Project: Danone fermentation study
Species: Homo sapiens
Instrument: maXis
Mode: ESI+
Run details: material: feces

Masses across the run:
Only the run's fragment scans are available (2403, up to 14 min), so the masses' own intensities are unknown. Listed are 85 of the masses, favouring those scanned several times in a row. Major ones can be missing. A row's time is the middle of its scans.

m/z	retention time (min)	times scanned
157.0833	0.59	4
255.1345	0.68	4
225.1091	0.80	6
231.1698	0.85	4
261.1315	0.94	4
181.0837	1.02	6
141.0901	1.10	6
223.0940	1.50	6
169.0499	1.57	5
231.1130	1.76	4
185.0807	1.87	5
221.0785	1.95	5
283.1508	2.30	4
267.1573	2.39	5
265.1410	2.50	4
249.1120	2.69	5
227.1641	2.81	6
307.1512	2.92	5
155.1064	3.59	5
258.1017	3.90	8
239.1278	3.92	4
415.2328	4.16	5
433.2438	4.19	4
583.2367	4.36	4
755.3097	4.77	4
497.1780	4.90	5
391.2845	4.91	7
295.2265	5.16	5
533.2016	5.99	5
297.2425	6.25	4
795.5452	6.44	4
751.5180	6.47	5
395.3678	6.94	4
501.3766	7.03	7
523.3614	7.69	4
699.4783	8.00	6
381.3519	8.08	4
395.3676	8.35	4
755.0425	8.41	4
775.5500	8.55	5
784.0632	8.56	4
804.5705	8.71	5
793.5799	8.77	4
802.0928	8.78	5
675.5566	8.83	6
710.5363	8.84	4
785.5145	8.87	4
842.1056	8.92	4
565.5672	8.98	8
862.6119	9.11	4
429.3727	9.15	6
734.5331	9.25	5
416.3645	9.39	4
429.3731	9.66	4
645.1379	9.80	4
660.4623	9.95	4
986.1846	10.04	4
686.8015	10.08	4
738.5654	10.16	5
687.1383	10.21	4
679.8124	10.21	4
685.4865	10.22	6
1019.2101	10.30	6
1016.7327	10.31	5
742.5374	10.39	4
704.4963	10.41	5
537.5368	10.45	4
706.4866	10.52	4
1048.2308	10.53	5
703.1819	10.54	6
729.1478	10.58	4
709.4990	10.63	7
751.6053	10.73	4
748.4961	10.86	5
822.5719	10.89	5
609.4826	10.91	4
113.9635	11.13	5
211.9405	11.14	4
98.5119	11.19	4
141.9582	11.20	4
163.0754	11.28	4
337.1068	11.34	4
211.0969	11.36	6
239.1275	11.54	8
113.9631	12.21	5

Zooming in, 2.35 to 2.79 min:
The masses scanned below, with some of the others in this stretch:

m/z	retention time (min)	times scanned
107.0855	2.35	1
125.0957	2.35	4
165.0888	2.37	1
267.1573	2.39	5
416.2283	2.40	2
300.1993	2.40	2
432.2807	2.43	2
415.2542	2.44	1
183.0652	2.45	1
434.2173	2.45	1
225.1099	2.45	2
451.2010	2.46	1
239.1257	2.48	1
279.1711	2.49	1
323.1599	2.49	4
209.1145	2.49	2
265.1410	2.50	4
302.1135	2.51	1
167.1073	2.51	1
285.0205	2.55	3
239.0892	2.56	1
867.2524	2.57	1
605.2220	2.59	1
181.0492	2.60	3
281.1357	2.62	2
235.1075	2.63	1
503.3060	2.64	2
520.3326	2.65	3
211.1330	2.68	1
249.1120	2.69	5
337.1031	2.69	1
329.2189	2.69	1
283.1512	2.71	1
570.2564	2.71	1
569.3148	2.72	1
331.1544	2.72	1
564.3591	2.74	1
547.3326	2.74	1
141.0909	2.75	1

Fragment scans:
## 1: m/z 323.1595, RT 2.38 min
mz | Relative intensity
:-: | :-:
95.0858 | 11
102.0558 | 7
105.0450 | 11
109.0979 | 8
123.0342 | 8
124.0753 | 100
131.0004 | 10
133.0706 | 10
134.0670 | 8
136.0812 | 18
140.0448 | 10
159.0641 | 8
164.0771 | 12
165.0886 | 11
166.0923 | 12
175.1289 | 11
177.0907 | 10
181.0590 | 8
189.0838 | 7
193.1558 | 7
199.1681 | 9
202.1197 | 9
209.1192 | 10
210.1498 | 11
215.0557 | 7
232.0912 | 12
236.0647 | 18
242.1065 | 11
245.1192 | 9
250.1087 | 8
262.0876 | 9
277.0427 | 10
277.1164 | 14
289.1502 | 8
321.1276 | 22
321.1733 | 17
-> Ion formula probably C16H23N2O5+. A better scan would help confirm this.

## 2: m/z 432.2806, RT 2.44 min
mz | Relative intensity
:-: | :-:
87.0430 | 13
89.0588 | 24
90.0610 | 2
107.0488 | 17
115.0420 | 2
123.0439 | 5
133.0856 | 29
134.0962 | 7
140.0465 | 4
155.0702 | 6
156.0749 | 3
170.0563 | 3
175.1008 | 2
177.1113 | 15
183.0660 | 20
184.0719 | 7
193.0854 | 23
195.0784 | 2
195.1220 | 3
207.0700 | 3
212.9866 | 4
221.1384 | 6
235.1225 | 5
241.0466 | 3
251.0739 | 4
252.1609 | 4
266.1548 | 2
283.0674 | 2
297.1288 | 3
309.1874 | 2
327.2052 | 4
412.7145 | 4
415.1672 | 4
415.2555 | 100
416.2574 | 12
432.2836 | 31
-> The ion is C18H42NO10+. This ion alone may not settle the call. Estimated probability 0.91.
Annotated peaks: 89.0588: C4H9O2+; 107.0488: C7H7O+; 123.0439: C7H7O2+; 133.0856: C6H13O3+; 155.0702: C8H11O3+; 177.1113: C8H17O4+; 183.0660: C9H11O4+; 193.0854: C11H13O3+; 221.1384: C10H21O5+; 432.2836: C18H42NO10+ (precursor)

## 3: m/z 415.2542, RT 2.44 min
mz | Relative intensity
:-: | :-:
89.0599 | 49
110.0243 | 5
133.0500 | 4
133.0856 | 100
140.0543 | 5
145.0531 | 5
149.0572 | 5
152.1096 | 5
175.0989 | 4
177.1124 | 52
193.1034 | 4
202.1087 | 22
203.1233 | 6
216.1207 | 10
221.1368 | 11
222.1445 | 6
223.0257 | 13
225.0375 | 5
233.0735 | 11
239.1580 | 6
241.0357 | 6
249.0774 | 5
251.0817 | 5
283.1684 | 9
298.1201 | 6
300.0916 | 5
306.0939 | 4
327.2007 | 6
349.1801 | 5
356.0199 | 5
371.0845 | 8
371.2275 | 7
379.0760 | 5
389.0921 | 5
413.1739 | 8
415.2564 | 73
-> By mass alone: 133.0856 C6H13O3+, 110.0243 C5H4NO2+, 89.0599 C4H9O2+. Commonly read as 133.0856 (polyethylene glycol unit), 89.0599 (polyethylene glycol unit), though other structures fit. No formula scored well. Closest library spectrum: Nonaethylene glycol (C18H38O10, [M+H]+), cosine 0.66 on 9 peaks; too weak to name it.

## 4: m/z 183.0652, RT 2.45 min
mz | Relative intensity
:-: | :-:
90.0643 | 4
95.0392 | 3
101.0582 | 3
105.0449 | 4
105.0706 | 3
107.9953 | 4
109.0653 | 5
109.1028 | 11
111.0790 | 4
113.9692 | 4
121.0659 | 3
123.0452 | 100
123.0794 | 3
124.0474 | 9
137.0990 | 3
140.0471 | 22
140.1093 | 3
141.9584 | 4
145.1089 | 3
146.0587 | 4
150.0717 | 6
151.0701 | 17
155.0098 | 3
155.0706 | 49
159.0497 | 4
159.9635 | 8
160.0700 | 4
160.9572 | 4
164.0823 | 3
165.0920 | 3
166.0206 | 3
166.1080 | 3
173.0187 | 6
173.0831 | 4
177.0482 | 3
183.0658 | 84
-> The ion is C9H11O4+. A better scan would help confirm this.

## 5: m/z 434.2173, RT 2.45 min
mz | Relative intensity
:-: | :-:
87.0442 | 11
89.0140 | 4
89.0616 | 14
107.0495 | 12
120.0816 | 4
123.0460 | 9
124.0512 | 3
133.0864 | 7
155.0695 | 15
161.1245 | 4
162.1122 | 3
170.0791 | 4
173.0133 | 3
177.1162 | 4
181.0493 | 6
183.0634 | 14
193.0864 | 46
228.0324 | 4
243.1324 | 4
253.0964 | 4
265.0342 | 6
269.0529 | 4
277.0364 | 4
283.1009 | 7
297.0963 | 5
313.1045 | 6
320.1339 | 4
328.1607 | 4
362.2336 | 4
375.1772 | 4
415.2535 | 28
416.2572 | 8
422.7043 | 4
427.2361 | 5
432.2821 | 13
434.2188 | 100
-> Ion formula probably C23H32NO7+. Estimated probability 0.65.
Annotated peaks: 87.0442: C4H7O2+; 107.0495: C7H7O+; 120.0816: C8H10N+; 133.0864: C6H13O3+; 155.0695: C8H11O3+; 162.1122: C7H16NO3+; 181.0493: C9H9O4+; 193.0864: C11H13O3+; 265.0342: C12H9O7+; 297.0963: C14H17O7+; 362.2336: C21H32NO4+ loss of C2O3; 434.2188: C23H32NO7+ (precursor)

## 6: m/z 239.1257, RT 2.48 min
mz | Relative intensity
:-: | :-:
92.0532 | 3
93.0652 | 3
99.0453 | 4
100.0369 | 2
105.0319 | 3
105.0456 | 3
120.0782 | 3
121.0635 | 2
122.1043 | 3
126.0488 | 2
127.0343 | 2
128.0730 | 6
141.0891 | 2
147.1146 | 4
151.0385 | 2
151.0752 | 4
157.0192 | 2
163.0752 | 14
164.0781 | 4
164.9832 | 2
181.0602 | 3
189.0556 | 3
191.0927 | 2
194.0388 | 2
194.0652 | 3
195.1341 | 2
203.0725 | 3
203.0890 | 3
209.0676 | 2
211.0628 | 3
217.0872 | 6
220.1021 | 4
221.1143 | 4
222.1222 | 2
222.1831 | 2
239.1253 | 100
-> Ion formula probably C11H20NaO4+. A better scan would help confirm this.

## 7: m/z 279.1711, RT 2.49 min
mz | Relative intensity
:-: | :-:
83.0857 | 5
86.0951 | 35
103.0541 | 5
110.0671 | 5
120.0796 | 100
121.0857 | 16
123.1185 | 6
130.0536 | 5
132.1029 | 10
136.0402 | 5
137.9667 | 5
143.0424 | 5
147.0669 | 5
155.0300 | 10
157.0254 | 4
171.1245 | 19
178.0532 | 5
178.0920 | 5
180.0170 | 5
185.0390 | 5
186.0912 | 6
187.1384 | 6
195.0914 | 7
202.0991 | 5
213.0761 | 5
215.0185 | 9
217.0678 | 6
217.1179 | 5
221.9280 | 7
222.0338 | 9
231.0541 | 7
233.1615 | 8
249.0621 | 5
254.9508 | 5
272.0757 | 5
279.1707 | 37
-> Likely formula C15H22N2O3 ([M+H]+, ion C15H23N2O3+).

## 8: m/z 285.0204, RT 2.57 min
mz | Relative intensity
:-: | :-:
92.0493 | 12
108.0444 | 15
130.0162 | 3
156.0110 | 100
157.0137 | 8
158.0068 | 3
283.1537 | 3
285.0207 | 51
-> The ion is C10H10ClN4O2S+. Estimated probability 1.00. Class: Benzene and substituted derivatives.
Annotated peaks: 92.0493: C6H6N+; 108.0444: C6H6NO+; 156.0110: C6H6NO2S+; 285.0207: C10H10ClN4O2S+ (precursor)

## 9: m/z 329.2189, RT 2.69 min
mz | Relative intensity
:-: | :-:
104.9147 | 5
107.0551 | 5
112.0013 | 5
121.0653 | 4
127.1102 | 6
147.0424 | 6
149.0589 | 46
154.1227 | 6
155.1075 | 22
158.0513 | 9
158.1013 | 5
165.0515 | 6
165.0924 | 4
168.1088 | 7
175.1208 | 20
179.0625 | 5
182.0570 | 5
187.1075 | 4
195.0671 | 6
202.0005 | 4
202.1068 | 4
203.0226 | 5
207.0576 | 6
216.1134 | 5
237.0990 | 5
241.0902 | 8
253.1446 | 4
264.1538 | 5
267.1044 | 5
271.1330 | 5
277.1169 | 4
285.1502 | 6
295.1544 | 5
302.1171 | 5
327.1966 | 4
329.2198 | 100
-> The ion is C15H29N4O4+. A better scan would help confirm this. Estimated probability 0.94.
Annotated peaks: 121.0653: C8H9O+; 147.0424: C7H5N3O+•; 149.0589: C9H9O2+; 154.1227: C9H16NO+; 155.1075: C9H15O2+; 182.0570: C9H10O4+•; 187.1075: C8H15N2O3+; 202.1068: C9H16NO4+; 216.1134: C12H14N3O+; 329.2198: C15H29N4O4+ (precursor)

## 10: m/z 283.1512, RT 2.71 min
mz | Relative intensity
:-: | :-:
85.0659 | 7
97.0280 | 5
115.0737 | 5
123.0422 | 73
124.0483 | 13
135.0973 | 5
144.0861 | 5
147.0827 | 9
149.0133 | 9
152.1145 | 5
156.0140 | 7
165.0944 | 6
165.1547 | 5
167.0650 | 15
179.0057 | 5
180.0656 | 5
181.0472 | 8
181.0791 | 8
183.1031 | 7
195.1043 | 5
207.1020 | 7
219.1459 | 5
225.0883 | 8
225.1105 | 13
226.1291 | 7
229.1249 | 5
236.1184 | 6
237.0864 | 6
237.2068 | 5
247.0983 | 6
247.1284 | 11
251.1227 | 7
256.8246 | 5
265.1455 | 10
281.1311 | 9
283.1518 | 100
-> Ion formula probably C13H24NaO5+. This ion alone may not settle the call.

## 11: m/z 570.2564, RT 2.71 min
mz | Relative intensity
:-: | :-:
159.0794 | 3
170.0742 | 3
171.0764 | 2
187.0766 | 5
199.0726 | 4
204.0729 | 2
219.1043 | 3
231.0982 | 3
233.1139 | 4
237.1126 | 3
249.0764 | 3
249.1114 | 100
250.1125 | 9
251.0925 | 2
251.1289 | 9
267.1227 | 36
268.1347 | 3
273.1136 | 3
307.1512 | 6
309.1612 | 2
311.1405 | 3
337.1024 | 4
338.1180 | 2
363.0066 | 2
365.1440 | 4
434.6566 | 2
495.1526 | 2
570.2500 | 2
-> Likely formula C27H36O12 ([M+NH4]+, ion C27H40NO12+). Estimated probability 0.93.
Annotated peaks: 249.1114: C14H17O4+; 267.1227: C14H19O5+; 570.2500: C27H40NO12+ (precursor)

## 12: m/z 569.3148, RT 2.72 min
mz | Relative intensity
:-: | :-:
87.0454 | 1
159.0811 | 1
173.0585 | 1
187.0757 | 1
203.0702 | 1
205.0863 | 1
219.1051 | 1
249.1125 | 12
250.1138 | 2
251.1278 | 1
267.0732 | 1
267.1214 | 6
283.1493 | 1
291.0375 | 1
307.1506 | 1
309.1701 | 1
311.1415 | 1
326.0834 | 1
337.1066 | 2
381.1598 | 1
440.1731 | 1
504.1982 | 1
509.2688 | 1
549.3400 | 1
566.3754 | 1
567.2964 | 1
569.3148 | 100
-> Likely dodecaethylene glycol, OCCOCCOCCOCCOCCOCCOCCOCCOCCOCCOCCOCCO (C24H50O13, [M+Na]+). This ion alone may not settle the call. Estimated probability 0.74.
Annotated peaks: 159.0811: C11H11O+; 187.0757: C12H11O2+; 203.0702: C12H11O3+; 205.0863: C12H13O3+; 249.1125: C14H17O4+; 251.1278: C14H19O4+; 309.1701: C17H25O5+; 569.3148: C24H50NaO13+ (precursor)

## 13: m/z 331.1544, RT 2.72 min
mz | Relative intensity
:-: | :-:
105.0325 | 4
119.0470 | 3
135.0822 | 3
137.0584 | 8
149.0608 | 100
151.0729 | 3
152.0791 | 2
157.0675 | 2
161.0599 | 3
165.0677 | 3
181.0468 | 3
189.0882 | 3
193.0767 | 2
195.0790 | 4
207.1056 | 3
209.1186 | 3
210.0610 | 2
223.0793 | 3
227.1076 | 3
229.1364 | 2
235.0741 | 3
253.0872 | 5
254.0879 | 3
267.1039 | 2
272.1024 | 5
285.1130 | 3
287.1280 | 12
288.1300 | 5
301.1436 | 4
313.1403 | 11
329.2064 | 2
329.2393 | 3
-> The ion is C19H23O5+. A better scan would help confirm this.

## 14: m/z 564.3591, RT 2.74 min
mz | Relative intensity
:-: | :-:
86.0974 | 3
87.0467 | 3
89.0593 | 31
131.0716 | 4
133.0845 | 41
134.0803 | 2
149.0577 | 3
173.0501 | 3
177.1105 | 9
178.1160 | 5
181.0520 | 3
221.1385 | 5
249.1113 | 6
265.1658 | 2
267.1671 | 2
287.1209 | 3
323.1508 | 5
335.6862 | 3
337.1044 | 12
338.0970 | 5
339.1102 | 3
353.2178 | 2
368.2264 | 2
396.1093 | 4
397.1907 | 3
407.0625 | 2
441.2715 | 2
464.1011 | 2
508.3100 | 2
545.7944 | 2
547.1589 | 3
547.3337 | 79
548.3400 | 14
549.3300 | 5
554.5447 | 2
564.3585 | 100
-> Elutes with scan 12, and together they fit one molecule, C24H50O13, as [M+Na]+ there and [M+NH4]+ here. Likely dodecaethylene glycol, OCCOCCOCCOCCOCCOCCOCCOCCOCCOCCOCCOCCO (C24H50O13, [M+NH4]+). A better scan would help confirm this. Estimated probability 0.77.
Candidates for C24H50O13 [M+NH4]+, with the chance of each: dodecaethylene glycol, OCCOCCOCCOCCOCCOCCOCCOCCOCCOCCOCCOCCO: 0.77; not listed: 0.23
Annotated peaks: 89.0593: C4H9O2+ (piece *CCOCCO); 221.1385: C10H21O5+ (piece *CCOCCOCCOCCOCCO); 249.1113: C14H17O4+; 547.3337: C24H51O13+ loss of NH3; 564.3585: C24H54NO13+ (precursor)

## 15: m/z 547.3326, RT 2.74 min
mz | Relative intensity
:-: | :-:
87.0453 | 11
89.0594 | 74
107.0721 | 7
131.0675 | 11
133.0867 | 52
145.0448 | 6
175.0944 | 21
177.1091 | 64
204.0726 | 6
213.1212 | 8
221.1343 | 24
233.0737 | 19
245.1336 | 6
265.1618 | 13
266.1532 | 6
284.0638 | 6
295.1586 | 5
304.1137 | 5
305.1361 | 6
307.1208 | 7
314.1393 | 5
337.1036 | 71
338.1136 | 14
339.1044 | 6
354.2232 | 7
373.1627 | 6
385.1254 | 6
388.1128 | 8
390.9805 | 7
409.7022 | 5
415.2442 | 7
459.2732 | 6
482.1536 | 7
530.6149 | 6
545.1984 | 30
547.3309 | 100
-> Elutes with scan 12, and together they fit one molecule, C24H50O13, as [M+Na]+ there and [M+H]+ here. That would make the ion C24H51O13+.

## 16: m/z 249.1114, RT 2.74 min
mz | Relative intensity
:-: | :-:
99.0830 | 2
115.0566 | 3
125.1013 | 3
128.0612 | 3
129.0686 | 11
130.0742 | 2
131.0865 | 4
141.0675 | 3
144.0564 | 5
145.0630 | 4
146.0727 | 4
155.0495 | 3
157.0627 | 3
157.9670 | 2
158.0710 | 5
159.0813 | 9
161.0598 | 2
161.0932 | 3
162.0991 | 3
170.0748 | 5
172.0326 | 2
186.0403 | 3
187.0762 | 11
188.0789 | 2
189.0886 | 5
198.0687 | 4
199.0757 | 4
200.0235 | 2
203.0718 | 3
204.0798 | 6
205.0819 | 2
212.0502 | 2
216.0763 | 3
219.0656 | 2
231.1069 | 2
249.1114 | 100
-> The ion is C14H17O4+. A better scan would help confirm this.

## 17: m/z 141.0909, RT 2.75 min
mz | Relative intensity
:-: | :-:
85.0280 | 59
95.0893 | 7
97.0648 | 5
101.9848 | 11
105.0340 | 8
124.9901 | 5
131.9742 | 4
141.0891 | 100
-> Mass differences fit C4H8 to 85.0280. By mass alone: 97.0648 C6H9O+, 85.0280 C4H5O2+. Ranked ion formulas (unconfirmed): C8H13O2+ 0.49. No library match.

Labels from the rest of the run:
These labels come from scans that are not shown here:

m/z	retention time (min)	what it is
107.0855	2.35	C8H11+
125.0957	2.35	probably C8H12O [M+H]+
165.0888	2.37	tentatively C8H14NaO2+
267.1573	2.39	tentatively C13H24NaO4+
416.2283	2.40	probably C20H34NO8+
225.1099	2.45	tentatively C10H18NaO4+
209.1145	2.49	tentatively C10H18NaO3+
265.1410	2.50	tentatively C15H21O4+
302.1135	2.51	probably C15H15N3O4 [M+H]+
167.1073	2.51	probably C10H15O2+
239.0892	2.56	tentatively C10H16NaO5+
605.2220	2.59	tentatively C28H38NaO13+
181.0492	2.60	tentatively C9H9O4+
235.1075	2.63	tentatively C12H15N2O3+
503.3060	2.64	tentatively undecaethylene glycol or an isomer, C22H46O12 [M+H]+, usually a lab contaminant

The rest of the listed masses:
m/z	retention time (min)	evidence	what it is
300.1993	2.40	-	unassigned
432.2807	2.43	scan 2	probably C18H42NO10+
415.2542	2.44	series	probably an ethoxylated polymer, one of a series 44.026 Da apart in neutral mass
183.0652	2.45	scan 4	probably C9H11O4+
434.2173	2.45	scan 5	tentatively C23H32NO7+
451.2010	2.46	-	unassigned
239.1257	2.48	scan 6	tentatively C11H20NaO4+
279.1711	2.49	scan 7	probably C15H22N2O3 [M+H]+
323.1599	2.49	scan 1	tentatively C16H23N2O5+
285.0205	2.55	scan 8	C10H10ClN4O2S+
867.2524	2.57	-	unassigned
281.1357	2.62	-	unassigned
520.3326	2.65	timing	probably [M+NH4]+ of the molecule that gives 503.3060 (tentatively undecaethylene glycol or an isomer), usually a lab contaminant
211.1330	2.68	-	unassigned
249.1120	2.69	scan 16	probably C14H17O4+
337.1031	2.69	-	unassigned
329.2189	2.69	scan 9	probably C15H29N4O4+
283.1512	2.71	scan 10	tentatively C13H24NaO5+
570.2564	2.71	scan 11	probably C27H36O12 [M+NH4]+
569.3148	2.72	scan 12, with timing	probably [M+Na]+ of the molecule that gives 564.3591 (likely dodecaethylene glycol), usually a lab contaminant
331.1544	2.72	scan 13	probably C19H23O5+
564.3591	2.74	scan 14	likely dodecaethylene glycol, C24H50O13 [M+NH4]+, usually a lab contaminant
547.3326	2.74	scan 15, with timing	probably [M+H]+ of the molecule that gives 564.3591 (likely dodecaethylene glycol), usually a lab contaminant
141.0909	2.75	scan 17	unassigned

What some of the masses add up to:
- At 2.64 min, 2 masses probably come from one molecule, tentatively undecaethylene glycol or an isomer (C22H46O12), usually a lab contaminant: 503.3060 [M+H]+ and 520.3326 [M+NH4]+.
- At 2.74 min, 3 masses probably come from one molecule, likely dodecaethylene glycol (C24H50O13), usually a lab contaminant: 564.3591 [M+NH4]+, 547.3326 [M+H]+ and 569.3148 [M+Na]+.